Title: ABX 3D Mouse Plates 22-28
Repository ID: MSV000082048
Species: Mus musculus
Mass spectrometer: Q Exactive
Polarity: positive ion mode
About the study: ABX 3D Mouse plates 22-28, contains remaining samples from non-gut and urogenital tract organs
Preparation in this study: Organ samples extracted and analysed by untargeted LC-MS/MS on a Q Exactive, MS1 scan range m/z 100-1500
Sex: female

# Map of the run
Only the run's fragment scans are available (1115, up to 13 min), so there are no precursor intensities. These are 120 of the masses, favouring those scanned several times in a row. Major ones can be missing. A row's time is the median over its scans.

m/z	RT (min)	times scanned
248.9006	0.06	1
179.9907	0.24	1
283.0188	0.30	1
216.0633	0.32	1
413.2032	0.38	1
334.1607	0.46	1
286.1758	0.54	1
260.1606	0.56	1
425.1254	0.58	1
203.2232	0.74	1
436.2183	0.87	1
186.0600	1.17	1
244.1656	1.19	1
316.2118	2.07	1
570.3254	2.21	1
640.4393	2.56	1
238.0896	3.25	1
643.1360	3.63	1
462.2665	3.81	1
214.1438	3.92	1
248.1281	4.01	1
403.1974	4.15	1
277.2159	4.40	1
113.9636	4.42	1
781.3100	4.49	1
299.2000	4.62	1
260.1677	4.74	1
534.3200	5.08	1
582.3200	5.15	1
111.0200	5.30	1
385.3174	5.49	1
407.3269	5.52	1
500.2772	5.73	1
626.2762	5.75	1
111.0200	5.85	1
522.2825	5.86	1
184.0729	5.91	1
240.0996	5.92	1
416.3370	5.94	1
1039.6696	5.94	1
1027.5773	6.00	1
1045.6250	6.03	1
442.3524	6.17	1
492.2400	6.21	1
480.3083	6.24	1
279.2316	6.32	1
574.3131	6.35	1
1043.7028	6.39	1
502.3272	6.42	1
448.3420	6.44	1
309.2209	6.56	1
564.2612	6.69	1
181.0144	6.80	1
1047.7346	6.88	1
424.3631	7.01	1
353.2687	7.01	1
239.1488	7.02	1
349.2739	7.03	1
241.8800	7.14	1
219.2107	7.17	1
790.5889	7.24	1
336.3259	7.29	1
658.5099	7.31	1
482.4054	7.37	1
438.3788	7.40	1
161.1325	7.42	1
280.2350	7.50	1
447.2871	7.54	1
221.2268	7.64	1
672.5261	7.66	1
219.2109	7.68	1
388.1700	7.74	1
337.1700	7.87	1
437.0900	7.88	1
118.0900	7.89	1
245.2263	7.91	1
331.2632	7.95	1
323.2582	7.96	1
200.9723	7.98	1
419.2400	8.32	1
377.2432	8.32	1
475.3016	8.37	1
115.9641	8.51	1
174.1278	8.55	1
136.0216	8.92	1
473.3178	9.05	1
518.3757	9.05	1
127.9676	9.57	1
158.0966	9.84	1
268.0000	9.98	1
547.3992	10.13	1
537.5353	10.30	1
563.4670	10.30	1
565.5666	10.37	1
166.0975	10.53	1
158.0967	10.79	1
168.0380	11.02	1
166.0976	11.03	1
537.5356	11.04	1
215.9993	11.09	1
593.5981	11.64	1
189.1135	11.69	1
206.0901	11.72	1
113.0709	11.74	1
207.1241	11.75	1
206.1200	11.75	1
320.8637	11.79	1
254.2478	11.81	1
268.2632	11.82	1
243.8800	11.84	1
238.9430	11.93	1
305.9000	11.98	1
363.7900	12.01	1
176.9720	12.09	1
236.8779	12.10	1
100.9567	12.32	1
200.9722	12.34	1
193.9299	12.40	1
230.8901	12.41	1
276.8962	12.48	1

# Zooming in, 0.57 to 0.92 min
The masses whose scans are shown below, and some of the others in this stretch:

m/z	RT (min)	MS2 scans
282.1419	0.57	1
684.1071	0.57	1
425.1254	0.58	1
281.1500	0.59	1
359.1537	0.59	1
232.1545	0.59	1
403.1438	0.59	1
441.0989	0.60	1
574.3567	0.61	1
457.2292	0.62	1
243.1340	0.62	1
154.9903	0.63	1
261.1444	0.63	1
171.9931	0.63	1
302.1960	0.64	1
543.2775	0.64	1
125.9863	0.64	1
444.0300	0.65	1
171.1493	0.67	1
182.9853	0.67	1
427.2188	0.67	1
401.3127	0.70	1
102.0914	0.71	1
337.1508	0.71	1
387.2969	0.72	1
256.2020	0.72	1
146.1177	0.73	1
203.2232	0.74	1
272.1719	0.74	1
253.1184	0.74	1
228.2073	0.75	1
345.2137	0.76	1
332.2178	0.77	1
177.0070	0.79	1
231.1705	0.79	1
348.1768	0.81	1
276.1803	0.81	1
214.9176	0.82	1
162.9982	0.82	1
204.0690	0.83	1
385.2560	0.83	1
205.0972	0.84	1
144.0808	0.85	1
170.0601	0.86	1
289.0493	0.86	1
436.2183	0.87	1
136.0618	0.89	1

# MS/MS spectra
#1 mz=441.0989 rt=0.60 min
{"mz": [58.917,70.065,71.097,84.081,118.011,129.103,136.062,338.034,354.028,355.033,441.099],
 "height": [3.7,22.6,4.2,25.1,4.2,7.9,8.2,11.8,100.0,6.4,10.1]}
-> By mass alone: 136.062 C5H6N5+, 129.103 C6H13N2O+, 84.081 C5H10N+, 70.065 C4H8N+. Often a marker: 84.081 (lysine or pipecolate immonium), 70.065 (proline immonium); isomers are possible. Formula: undetermined. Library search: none.

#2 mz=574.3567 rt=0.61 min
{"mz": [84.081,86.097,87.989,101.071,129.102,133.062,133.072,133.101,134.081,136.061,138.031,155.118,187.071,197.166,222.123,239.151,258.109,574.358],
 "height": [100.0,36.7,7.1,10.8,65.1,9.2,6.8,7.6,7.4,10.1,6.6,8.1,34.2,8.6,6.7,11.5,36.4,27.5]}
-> By mass alone: 155.118 C8H15N2O+, 136.061 C5H6N5+, 134.081 C5H12NO3+, 133.101 C10H13+, 129.102 C6H13N2O+, 101.071 C4H9N2O+, 86.097 C5H12N+, 84.081 C5H10N+. Often a marker: 86.097 (leucine or isoleucine immonium), 84.081 (lysine or pipecolate immonium); isomers are possible. Formula: undetermined. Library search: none.

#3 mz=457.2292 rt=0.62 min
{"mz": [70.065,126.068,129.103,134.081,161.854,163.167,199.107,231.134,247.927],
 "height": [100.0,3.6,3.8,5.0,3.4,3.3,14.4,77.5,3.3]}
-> The ion is C20H33N4O8+.
Annotated peaks:
70.065 C4H8N+
134.081 C5H12NO3+
199.107 C9H15N2O3+
231.134 C10H19N2O4+

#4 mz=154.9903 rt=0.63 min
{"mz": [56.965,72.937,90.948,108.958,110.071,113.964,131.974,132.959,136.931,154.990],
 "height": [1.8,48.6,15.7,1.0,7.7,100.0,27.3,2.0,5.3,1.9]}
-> Likely inorganic or metal-containing ion.

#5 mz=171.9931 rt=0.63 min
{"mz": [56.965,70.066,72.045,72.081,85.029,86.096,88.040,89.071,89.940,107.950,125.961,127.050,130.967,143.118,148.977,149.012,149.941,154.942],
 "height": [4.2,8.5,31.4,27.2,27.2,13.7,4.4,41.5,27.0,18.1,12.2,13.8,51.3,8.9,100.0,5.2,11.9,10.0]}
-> Likely inorganic or metal-containing ion.

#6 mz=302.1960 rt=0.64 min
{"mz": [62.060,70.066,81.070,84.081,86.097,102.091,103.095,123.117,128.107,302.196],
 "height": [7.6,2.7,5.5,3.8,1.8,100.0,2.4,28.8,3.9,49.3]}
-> Tentatively CC1(C)CC(OC(=O)CCC(=O)O)CC(C)(C)N1CCO (C15H27NO5, [M+H]+).
Structure candidates for C15H27NO5 [M+H]+, most likely first:
CC1(C)CC(OC(=O)CCC(=O)O)CC(C)(C)N1CCO, p=65%
CC1(C)CC(O)CC(C)(C)N1CCOC(=O)CCC(=O)O, p=5%
CCON1C(C)(C)CC(OC(=O)CCC(=O)O)CC1(C)C, p=4%
CC(O)N1C(C)(C)CC(OC(=O)CCC(=O)O)CC1(C)C, p=3%
something else, p=23%
Annotated peaks:
62.060 C2H8NO+
81.070 C6H9+
102.091 C5H12NO+
123.117 C9H15+ (loss of C6H13NO5)
302.196 C15H28NO5+ (precursor)

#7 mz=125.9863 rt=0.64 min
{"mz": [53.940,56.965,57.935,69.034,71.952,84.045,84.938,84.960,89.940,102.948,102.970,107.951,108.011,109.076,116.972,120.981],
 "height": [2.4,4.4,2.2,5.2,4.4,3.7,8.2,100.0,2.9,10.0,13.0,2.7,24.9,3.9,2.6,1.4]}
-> Likely inorganic or metal-containing ion.

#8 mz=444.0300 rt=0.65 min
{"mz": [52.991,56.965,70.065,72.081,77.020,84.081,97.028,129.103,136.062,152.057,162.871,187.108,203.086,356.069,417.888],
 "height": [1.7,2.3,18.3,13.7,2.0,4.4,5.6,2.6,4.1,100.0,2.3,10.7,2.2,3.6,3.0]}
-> Best ion formula, uncertain: C10H16N5O11P2+. A better scan would help confirm this.
Structure candidates for C10H15N5O11P2 [M+H]+, most likely first:
Guanosine diphosphate, Nc1nc(=O)c2ncn(C3OC(COP(=O)(O)OP(=O)(O)O)C(O)C3O)c2[nH]1, p=30%
something else, p=70%
Annotated peaks:
70.065 C4H8N+
72.081 C4H10N+
84.081 C5H10N+
97.028 C5H5O2+
136.062 C5H6N5+
152.057 C5H6N5O+
187.108 C8H15N2O3+

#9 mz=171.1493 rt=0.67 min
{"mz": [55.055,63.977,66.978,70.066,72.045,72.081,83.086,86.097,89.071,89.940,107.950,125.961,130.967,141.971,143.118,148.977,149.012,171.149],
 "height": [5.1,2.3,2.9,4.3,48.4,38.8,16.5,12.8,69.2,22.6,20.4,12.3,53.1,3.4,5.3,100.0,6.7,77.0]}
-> Best ion formula, uncertain: C9H19N2O+.

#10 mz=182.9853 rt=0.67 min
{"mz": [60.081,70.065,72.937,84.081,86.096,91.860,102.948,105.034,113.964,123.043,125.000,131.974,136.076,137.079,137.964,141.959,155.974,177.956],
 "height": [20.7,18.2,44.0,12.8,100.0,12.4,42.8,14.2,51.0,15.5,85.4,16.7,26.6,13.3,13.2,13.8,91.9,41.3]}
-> Likely inorganic or metal-containing ion.

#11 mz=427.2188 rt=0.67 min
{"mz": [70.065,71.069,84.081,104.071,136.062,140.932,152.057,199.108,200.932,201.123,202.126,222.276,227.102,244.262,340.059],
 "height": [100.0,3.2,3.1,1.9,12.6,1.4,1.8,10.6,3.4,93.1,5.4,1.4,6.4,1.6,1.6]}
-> Best ion formula, uncertain: C19H31N4O7+.
Structure candidates for C19H30N4O7 [M+H]+, most likely first:
O=C(O)CCCNC(=O)C1CCCN1C(=O)C(CCC(=O)O)NC(=O)C1CCCN1 (in silico), p=14%
something else, p=86%
Annotated peaks:
70.065 C4H8N+
199.108 C9H15N2O3+
201.123 C9H17N2O3+
227.102 C10H15N2O4+

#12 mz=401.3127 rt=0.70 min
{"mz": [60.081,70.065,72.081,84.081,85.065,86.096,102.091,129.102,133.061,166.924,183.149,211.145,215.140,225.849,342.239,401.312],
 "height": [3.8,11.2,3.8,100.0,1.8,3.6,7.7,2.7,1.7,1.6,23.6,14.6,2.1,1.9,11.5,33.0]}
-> Best ion formula, uncertain: C20H41N4O4+.
Annotated peaks:
70.065 C4H8N+
84.081 C5H10N+
102.091 C5H12NO+
183.149 C10H19N2O+
211.145 C11H19N2O2+ (loss of C9H22N2O2)
342.239 C17H32N3O4+ (loss of C3H9N)
401.312 C20H41N4O4+ (precursor)

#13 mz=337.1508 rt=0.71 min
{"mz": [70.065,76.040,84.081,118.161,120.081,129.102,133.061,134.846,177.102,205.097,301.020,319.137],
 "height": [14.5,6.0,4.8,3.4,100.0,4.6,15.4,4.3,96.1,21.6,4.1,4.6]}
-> [M+H]+ of C15H20N4O5; a weak lead is NCC(=O)NC(Cc1ccccc1)C(=O)NCC(=O)NCC(=O)O or something close to it. Class: Polypeptides.
Annotated peaks:
70.065 C4H8N+
76.040 C2H6NO2+
84.081 C5H10N+
120.081 C8H10N+
129.102 C6H13N2O+
133.061 C4H9N2O3+
177.102 C10H13N2O+ (loss of C5H8N2O4)
205.097 C11H13N2O2+ (loss of C4H8N2O3)

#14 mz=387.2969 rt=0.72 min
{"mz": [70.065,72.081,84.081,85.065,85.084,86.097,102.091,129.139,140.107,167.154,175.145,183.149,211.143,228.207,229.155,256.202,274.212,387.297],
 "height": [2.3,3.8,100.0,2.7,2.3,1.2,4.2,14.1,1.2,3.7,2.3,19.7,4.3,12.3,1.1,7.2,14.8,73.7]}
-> Likely formula C19H38N4O4 ([M+H]+, ion C19H39N4O4+). Class: Carboxylic acids and derivatives.
Annotated peaks:
84.081 C5H10N+
102.091 C5H12NO+
129.139 C7H17N2+
183.149 C10H19N2O+
211.143 C11H19N2O2+ (loss of C8H20N2O2)
228.207 C12H26N3O+ (loss of C7H13NO3)
256.202 C13H26N3O2+ (loss of C6H13NO2)
274.212 C13H28N3O3+ (loss of C6H11NO)
387.297 C19H39N4O4+ (precursor)

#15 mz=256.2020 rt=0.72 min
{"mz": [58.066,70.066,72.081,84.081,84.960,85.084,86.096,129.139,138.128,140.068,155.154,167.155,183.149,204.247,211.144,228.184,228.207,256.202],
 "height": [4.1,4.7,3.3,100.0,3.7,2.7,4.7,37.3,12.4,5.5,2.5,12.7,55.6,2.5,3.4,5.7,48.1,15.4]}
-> Best ion formula, uncertain: C13H26N3O2+.
Annotated peaks:
58.066 C3H8N+ (loss of C10H18N2O2)
70.066 C4H8N+ (loss of C9H18N2O2)
84.081 C5H10N+ (loss of C8H16N2O2)
86.096 C5H12N+ (loss of C8H14N2O2)
129.139 C7H17N2+ (loss of C6H9NO2)
138.128 C9H16N+ (loss of C4H10N2O2)
167.155 C10H19N2+ (loss of C3H7NO2)
183.149 C10H19N2O+ (loss of C3H7NO)
228.207 C12H26N3O+ (loss of CO)
256.202 C13H26N3O2+ (precursor)

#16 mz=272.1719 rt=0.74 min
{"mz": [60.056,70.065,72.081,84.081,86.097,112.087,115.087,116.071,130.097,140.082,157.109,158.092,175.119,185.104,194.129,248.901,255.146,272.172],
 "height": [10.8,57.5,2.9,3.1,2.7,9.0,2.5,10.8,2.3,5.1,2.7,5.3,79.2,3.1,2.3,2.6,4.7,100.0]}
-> Likely Prolylarginine, N=C(N)NCCCC(NC(=O)C1CCCN1)C(=O)O or a close isomer (C11H21N5O3, [M+H]+). Class: Carboxylic acids and derivatives.
Structure candidates for C11H21N5O3 [M+H]+, most likely first:
Prolylarginine, N=C(N)NCCCC(NC(=O)C1CCCN1)C(=O)O, p=44%
something else, p=56%
Annotated peaks:
70.065 C4H8N+
112.087 C5H10N3+ (loss of C6H12N2O3)
116.071 C5H10NO2+ (loss of C6H12N4O)
140.082 C6H10N3O+ (loss of C5H12N2O2)
158.092 C6H12N3O2+ (loss of C5H10N2O)
175.119 C6H15N4O2+ (loss of C5H7NO)
255.146 C11H19N4O3+ (loss of NH3)
272.172 C11H22N5O3+ (precursor)

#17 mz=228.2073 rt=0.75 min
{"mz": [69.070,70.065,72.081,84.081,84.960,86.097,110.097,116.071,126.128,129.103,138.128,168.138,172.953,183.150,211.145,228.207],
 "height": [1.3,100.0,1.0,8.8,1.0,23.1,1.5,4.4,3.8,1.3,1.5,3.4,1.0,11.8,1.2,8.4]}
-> Best ion formula, uncertain: C12H26N3O+. Class: Carboxylic acids and derivatives.
Structure candidates for C12H25N3O [M+H]+, most likely first:
CC(C)C(CNC(=O)C1CCCN1)N(C)C, p=10%
something else, p=90%
Annotated peaks:
70.065 C4H8N+ (loss of C8H18N2O)
84.081 C5H10N+ (loss of C7H16N2O)
86.097 C5H12N+ (loss of C7H14N2O)
183.150 C10H19N2O+ (loss of C2H7N)
228.207 C12H26N3O+ (precursor)

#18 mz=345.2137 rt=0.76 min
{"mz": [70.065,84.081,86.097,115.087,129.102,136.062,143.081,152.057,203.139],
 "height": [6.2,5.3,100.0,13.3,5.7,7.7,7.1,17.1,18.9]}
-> Likely formula C15H28N4O5 ([M+H]+, ion C15H29N4O5+). Class: Polypeptides.
Structure candidates for C15H28N4O5 [M+H]+, most likely first:
CC(C)CC(NC(=O)C(C)NC(=O)C(C)N)C(=O)NC(C)C(=O)O (in silico), p=13%
CCC(C)C(NC(=O)C(C)NC(=O)C(C)N)C(=O)NC(C)C(=O)O (in silico), p=7%
something else, p=80%
Annotated peaks:
70.065 C4H8N+
84.081 C5H10N+
86.097 C5H12N+
115.087 C5H11N2O+
129.102 C6H13N2O+
143.081 C6H11N2O2+
203.139 C9H19N2O3+ (loss of C6H10N2O2)

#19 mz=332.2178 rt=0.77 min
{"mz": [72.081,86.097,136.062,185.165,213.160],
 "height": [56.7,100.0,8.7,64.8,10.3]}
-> The ion is C15H30N3O5+.
Structure candidates for C15H29N3O5 [M+H]+, most likely first:
Leu-Val-Thr, CC(C)CC(N)C(=O)NC(C(=O)NC(C(=O)O)C(C)O)C(C)C, p=23%
Val-Leu-Thr, CC(C)CC(NC(=O)C(N)C(C)C)C(=O)NC(C(=O)O)C(C)O, p=10%
Val-Ile-Thr, CCC(C)C(NC(=O)C(N)C(C)C)C(=O)NC(C(=O)O)C(C)O, p=10%
something else, p=57%
Annotated peaks:
72.081 C4H10N+
86.097 C5H12N+
185.165 C10H21N2O+ (loss of C5H9NO4)
213.160 C11H21N2O2+ (loss of C4H9NO3)

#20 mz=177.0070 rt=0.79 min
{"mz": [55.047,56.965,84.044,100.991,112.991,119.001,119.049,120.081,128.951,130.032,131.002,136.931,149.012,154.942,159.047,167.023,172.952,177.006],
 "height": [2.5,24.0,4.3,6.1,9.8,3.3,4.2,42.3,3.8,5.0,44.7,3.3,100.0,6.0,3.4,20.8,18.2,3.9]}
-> Likely metal adduct ion.

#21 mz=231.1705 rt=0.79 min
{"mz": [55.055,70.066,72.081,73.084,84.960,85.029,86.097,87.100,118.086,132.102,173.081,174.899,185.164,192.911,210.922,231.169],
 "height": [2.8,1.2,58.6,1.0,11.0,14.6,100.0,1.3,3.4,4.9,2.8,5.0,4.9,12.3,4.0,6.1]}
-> Likely formula C11H22N2O3 ([M+H]+, ion C11H23N2O3+). Class: Carboxylic acids and derivatives.
Structure candidates for C11H22N2O3 [M+H]+, most likely first:
Valylleucine, CC(C)CC(NC(=O)C(N)C(C)C)C(=O)O, p=18%
ValylIsoleucine, CCC(C)C(NC(=O)C(N)C(C)C)C(=O)O, p=8%
something else, p=74%
Annotated peaks:
72.081 C4H10N+ (loss of C7H13NO3)
85.029 C4H5O2+ (loss of C7H18N2O)
86.097 C5H12N+ (loss of C6H11NO3)
132.102 C6H14NO2+ (loss of C5H9NO)
185.164 C10H21N2O+ (loss of CH2O2)
231.169 C11H23N2O3+ (precursor)

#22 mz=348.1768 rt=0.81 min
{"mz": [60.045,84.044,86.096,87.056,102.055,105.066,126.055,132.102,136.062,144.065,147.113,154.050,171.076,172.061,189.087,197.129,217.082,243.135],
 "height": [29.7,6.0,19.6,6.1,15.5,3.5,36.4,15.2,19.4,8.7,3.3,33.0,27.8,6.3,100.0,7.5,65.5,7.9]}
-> Likely formula C14H25N3O7 ([M+H]+, ion C14H26N3O7+). Class: Carboxylic acids and derivatives.
Structure candidates for C14H25N3O7 [M+H]+, most likely first:
Ser-Glu-Leu, CC(C)CC(NC(=O)C(CCC(=O)O)NC(=O)C(N)CO)C(=O)O, p=24%
Ser-Glu-Ile, CCC(C)C(NC(=O)C(CCC(=O)O)NC(=O)C(N)CO)C(=O)O, p=7%
something else, p=69%
Annotated peaks:
60.045 C2H6NO+
84.044 C4H6NO+
86.096 C5H12N+
87.056 C3H7N2O+
102.055 C4H8NO2+
126.055 C6H8NO2+
132.102 C6H14NO2+
144.065 C6H10NO3+
154.050 C7H8NO3+ (loss of C7H18N2O4)
171.076 C7H11N2O3+ (loss of C7H15NO4)
172.061 C7H10NO4+ (loss of C7H16N2O3)
189.087 C7H13N2O4+ (loss of C7H13NO3)
197.129 C10H17N2O2+ (loss of C4H9NO5)
217.082 C8H13N2O5+ (loss of C6H13NO2)
243.135 C11H19N2O4+ (loss of C3H7NO3)

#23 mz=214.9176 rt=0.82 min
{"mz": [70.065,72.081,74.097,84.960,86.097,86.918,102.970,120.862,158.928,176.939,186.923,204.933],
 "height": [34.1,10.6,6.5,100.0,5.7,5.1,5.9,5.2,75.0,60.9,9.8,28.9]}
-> Likely inorganic or metal-containing ion.

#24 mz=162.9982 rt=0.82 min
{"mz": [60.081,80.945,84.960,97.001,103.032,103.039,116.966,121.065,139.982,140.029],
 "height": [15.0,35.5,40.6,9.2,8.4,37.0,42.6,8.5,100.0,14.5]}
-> Likely inorganic or metal-containing ion.

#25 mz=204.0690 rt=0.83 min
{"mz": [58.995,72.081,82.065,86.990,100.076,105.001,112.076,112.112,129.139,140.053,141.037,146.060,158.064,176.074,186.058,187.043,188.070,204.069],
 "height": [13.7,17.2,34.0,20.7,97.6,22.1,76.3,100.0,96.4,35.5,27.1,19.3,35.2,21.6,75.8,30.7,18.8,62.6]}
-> Best ion formula, uncertain: C8H14NO3S+.
Annotated peaks:
58.995 C2H3S+ (loss of C6H11NO3)
72.081 C4H10N+ (loss of C4H4O3S)
82.065 C5H8N+ (loss of C3H6O3S)
86.990 C3H3OS+ (loss of C5H11NO2)
100.076 C5H10NO+ (loss of C3H4O2S)
105.001 C3H5O2S+ (loss of C5H9NO)
112.076 C6H10NO+ (loss of C2H4O2S)
112.112 C7H14N+ (loss of CO3S)
140.053 C7H10NS+ (loss of CH2O2 + H2O)
141.037 C7H9OS+ (loss of CH5NO2)
158.064 C7H12NOS+ (loss of CH2O2)
176.074 C7H14NO2S+ (loss of CO)
186.058 C8H12NO2S+ (loss of H2O)
187.043 C8H11O3S+ (loss of NH3)
204.069 C8H14NO3S+ (precursor)

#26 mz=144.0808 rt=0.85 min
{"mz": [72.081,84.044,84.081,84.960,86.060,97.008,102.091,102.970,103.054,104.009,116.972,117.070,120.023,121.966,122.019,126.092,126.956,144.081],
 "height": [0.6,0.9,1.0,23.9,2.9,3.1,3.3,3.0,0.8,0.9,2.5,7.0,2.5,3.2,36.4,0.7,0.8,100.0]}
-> Best ion formula, uncertain: C10H10N+. May be an in-source fragment.

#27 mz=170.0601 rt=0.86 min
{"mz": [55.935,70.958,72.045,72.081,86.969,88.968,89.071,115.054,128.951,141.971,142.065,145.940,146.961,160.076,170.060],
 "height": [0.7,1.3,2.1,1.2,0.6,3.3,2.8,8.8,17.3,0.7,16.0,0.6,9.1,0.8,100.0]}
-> Tentatively Indoleacrylic acid, O=C(O)C=Cc1c[nH]c2ccccc12 (C11H9NO2, [M+H-H2O]+).

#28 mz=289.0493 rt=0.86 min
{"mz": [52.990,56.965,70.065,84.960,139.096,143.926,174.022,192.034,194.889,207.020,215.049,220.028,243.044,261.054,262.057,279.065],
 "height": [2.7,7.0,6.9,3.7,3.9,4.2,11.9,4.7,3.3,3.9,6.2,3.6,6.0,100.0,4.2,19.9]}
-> Mass differences fit CO to 261.054. By mass alone: 70.065 C4H8N+. Candidate ion formulas, none certain: C10H13N2O6S+, score 0.33. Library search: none.

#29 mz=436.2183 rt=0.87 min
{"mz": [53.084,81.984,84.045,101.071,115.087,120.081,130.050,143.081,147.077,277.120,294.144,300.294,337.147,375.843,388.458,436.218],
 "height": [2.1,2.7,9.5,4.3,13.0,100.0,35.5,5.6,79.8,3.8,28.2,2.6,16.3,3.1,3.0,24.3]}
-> Likely formula C20H29N5O6 ([M+H]+, ion C20H30N5O6+). Class: Polypeptides.
Structure candidates for C20H29N5O6 [M+H]+, most likely first:
CC(N)C(=O)NC(C)C(=O)NC(Cc1ccccc1)C(=O)NC(CCC(N)=O)C(=O)O (in silico), p=20%
something else, p=80%
Annotated peaks:
84.045 C4H6NO+
101.071 C4H9N2O+
115.087 C5H11N2O+
120.081 C8H10N+
130.050 C5H8NO3+
143.081 C6H11N2O2+
147.077 C5H11N2O3+
294.144 C14H20N3O4+ (loss of C6H10N2O2)
436.218 C20H30N5O6+ (precursor)

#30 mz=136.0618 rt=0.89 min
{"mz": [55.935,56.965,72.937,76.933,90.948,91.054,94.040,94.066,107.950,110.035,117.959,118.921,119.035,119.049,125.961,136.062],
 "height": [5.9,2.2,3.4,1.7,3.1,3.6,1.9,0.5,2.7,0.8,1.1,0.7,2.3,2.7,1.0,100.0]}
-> Likely inorganic or metal-containing ion.

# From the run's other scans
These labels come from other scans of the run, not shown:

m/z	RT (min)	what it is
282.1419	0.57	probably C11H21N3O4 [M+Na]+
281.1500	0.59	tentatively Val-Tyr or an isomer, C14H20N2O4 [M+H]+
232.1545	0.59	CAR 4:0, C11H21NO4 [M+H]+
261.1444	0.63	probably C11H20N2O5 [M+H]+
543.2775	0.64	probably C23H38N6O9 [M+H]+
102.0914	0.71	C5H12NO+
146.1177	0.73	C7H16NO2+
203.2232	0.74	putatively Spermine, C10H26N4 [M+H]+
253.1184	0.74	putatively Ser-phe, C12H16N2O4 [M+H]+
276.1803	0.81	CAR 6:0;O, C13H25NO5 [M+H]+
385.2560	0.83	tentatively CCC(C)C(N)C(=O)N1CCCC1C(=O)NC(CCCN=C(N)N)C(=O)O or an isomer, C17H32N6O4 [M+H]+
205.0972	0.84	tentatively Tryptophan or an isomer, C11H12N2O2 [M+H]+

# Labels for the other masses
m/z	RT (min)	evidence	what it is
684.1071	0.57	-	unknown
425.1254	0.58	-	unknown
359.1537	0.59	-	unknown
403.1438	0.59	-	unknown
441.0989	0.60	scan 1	unknown
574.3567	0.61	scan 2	unknown
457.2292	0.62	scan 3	C20H33N4O8+
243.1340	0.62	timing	probably [M+H-H2O]+ of the molecule that gives 261.1444 (C11H20N2O5)
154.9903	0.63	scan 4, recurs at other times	probably an inorganic or metal-containing ion (perhaps background, or a peak's tail)
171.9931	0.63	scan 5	probably an inorganic or metal-containing ion
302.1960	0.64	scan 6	tentatively CC1(C)CC(OC(=O)CCC(=O)O)CC(C)(C)N1CCO, C15H27NO5 [M+H]+, usually a lab contaminant
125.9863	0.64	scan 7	probably an inorganic or metal-containing ion
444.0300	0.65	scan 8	tentatively C10H16N5O11P2+
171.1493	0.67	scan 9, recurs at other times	tentatively C9H19N2O+ (perhaps background, or a peak's tail)
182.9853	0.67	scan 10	probably an inorganic or metal-containing ion
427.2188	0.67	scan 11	tentatively C19H31N4O7+
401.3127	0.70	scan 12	tentatively C20H41N4O4+
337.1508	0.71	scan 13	tentatively NCC(=O)NC(Cc1ccccc1)C(=O)NCC(=O)NCC(=O)O or an isomer, C15H20N4O5 [M+H]+
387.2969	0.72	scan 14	probably C19H38N4O4 [M+H]+
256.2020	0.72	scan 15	tentatively C13H26N3O2+
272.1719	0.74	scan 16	likely Prolylarginine or an isomer, C11H21N5O3 [M+H]+
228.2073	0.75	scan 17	tentatively C12H26N3O+
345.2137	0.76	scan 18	probably C15H28N4O5 [M+H]+
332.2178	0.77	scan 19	C15H30N3O5+
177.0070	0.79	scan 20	probably a metal adduct ion
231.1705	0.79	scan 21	probably C11H22N2O3 [M+H]+
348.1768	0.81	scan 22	probably C14H25N3O7 [M+H]+
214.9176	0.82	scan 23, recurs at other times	probably an inorganic or metal-containing ion (perhaps background, or a peak's tail)
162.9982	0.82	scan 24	probably an inorganic or metal-containing ion
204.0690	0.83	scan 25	tentatively C8H14NO3S+
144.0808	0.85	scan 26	tentatively C10H10N+
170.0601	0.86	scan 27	tentatively Indoleacrylic acid, C11H9NO2 [M+H-H2O]+
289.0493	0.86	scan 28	unknown
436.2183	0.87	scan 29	probably C20H29N5O6 [M+H]+
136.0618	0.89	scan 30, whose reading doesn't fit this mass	unknown

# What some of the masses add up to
- At 0.63 min, 2 masses probably come from one molecule, C11H20N2O5: 261.1444 [M+H]+ and 243.1340 [M+H-H2O]+.